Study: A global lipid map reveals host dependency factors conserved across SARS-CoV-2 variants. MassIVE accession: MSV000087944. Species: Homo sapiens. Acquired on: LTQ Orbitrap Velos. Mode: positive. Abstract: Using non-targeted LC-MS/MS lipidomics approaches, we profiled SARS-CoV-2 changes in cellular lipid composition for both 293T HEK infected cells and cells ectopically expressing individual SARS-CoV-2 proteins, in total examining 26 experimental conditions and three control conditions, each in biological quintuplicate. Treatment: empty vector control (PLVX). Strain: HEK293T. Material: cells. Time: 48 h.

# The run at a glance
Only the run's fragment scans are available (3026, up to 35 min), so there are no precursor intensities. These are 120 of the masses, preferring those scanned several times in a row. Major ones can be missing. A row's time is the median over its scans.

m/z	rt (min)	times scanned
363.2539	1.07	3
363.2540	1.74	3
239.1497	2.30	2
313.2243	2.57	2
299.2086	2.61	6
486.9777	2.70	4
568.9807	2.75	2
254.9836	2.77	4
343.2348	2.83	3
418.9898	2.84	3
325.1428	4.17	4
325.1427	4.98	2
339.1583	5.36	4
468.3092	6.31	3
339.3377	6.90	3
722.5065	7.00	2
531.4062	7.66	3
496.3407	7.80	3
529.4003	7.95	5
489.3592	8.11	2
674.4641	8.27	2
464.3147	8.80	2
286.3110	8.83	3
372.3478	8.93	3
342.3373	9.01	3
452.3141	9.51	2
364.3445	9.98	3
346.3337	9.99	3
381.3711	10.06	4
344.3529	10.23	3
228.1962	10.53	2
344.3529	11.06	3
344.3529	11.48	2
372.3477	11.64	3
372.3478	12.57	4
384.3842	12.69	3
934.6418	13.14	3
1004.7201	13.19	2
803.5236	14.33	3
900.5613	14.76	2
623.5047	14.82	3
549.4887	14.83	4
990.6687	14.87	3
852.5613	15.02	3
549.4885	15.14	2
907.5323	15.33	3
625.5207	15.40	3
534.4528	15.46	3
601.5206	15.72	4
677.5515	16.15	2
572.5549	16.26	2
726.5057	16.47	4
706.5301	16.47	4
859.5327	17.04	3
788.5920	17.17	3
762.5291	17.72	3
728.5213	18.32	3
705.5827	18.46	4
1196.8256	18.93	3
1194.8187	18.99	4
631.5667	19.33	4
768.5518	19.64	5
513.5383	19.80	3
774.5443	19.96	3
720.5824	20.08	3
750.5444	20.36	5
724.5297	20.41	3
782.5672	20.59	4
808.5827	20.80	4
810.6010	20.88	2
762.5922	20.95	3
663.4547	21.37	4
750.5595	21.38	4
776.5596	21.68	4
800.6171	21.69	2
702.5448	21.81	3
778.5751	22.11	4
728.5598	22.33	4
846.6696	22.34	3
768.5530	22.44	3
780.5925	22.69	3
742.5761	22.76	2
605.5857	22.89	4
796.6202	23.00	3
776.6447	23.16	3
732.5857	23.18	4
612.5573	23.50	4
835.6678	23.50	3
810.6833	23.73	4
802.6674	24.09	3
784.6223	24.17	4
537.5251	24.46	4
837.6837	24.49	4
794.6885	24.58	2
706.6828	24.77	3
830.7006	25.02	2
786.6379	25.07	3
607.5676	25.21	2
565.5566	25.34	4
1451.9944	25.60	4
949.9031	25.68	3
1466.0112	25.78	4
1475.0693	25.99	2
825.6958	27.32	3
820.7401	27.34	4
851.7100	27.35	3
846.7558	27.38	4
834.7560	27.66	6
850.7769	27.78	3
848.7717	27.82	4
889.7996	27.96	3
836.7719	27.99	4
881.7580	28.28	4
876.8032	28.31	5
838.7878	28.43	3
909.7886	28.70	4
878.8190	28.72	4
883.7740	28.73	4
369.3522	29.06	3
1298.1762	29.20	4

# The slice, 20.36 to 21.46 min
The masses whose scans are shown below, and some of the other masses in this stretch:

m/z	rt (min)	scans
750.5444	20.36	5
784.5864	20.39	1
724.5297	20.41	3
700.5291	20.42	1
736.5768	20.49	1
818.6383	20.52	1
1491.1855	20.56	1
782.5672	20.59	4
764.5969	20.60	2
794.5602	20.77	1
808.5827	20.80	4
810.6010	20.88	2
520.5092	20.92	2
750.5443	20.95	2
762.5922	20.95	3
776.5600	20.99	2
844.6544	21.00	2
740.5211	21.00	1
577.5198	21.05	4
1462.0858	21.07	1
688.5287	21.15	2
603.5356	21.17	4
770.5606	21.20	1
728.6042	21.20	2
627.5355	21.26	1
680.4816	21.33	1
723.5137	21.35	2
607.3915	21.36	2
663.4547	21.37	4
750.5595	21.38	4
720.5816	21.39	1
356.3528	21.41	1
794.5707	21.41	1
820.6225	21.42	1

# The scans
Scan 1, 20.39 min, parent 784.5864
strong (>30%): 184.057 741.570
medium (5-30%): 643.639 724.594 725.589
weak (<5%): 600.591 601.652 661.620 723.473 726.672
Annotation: Best ion formula, uncertain: C44H83NO8P+.

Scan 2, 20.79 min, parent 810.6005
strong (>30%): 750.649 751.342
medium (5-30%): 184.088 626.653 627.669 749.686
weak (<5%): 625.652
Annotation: Ion formula C46H85NO8P+; adduct and structure open. A better scan would help confirm this. Some main peaks are unassigned, so the spectrum may be mixed.

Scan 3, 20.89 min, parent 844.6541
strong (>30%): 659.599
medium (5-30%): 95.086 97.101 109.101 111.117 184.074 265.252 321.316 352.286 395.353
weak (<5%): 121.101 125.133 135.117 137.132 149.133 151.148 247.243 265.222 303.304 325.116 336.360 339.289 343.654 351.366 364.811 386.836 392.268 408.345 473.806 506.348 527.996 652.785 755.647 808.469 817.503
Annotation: Fragments with one fitting formula: 111.117 C8H15+, 109.101 C8H13+, 97.101 C7H13+, 95.086 C7H11+. Formula: undetermined. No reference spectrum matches.

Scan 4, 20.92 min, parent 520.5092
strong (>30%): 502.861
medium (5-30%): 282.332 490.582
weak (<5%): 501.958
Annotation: Best ion formula, uncertain: C34H66NO2+. Some main peaks are unassigned, so the spectrum may be mixed.

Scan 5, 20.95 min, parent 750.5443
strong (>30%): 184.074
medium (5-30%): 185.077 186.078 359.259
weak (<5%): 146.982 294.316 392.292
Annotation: Best ion formula, uncertain: C43H77NO7P+. Estimated probability 0.82.

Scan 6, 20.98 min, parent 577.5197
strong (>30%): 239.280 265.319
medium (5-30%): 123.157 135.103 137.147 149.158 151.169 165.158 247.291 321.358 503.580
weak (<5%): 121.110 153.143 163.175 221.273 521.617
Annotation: Best ion formula, uncertain: C37H69O4+. A better scan would help confirm this. Some main peaks are unassigned, so the spectrum may be mixed.

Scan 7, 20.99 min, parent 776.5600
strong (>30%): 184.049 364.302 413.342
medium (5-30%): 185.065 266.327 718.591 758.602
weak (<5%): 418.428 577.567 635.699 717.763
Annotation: Best ion formula, uncertain: C45H79NO7P+.

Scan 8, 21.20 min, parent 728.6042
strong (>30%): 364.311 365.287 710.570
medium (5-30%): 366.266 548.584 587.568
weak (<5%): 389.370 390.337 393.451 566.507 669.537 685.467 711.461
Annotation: Ion formula C42H82NO8+; adduct and structure open. A better scan would help confirm this.

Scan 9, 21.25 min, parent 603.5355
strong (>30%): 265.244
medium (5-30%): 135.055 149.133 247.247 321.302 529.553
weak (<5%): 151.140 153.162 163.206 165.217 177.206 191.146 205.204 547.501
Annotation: Best ion formula, uncertain: C39H71O4+. A better scan would help confirm this. Some main peaks are unassigned, so the spectrum may be mixed.

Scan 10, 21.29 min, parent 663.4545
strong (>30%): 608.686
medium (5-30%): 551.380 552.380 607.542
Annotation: Ion formula C42H64O4P+; adduct and structure open. A better scan would help confirm this. Some main peaks are unassigned, so the spectrum may be mixed.

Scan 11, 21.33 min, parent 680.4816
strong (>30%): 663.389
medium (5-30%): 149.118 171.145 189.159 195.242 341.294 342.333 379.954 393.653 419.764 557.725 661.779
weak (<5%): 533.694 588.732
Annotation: Ion formula C42H67NO4P+; adduct and structure open. This ion alone may not settle the call. Some main peaks are unassigned, so the spectrum may be mixed.

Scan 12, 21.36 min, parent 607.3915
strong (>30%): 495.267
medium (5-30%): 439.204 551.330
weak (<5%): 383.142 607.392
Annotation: Losses from the precursor: C4H8 to 551.330. Ion C38H56O4P+, likely [M+H]+ of C38H55O4P; structure open. Estimated probability 0.88. Class: Organic phosphoric acids and derivatives.
Possible structures for C38H55O4P [M+H]+ (probability): 0.16 CC(C)(C)c1ccc(OP(=O)(Oc2ccc(C(C)(C)C)cc2C(C)(C)C)Oc2ccc(C(C)(C)C)cc2C(C)(C)C)cc1 (in silico); 0.04 (2-tert-butylphenyl) bis(2,4-ditert-butylphenyl) phosphate, CC(C)(C)c1ccc(OP(=O)(Oc2ccccc2C(C)(C)C)Oc2ccc(C(C)(C)C)cc2C(C)(C)C)c(C(C)(C)C)c1; 0.80 something else

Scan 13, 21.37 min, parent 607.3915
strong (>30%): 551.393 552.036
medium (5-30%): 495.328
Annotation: Best ion formula, uncertain: C38H56O4P+. A better scan would help confirm this. Some main peaks are unassigned, so the spectrum may be mixed.

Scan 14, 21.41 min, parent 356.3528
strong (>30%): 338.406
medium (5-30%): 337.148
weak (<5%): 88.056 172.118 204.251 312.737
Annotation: Best ion formula, uncertain: C22H46NO2+. Some main peaks are unassigned, so the spectrum may be mixed.

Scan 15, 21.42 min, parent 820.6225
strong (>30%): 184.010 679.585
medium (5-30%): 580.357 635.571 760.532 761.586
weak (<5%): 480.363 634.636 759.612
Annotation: Best ion formula, uncertain: C48H87NO7P+. A better scan would help confirm this. Some main peaks are unassigned, so the spectrum may be mixed.

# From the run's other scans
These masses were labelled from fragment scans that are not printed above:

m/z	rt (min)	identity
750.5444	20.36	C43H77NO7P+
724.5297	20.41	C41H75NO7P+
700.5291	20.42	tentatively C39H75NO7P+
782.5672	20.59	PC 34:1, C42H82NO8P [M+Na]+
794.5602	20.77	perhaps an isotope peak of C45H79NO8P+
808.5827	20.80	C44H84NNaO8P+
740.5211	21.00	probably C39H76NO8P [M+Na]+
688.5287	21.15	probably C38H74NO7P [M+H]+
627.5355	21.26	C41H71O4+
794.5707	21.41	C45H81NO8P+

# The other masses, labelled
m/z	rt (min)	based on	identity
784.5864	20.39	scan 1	tentatively C44H83NO8P+
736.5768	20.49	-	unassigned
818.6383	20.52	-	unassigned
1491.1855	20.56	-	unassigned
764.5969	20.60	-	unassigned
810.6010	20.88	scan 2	probably C46H85NO8P+ (the spectrum may be mixed)
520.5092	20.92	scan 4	tentatively C34H66NO2+ (the spectrum may be mixed)
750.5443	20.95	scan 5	tentatively C43H77NO7P+
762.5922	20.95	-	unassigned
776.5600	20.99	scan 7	tentatively C45H79NO7P+
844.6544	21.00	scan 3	unassigned
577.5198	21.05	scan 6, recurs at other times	tentatively C37H69O4+ (the spectrum may be mixed) (perhaps background, or a peak's tail)
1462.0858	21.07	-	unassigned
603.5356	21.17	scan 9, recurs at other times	tentatively C39H71O4+ (the spectrum may be mixed) (perhaps background, or a peak's tail)
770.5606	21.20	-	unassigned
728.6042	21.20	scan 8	probably C42H82NO8+
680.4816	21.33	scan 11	probably C42H67NO4P+ (the spectrum may be mixed)
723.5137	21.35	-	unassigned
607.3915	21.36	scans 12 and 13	probably C38H55O4P [M+H]+
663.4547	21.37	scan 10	probably C42H64O4P+ (the spectrum may be mixed)
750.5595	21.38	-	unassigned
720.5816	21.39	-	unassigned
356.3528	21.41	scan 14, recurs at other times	tentatively C22H46NO2+ (the spectrum may be mixed) (perhaps background, or a peak's tail)
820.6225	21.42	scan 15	tentatively C48H87NO7P+ (the spectrum may be mixed)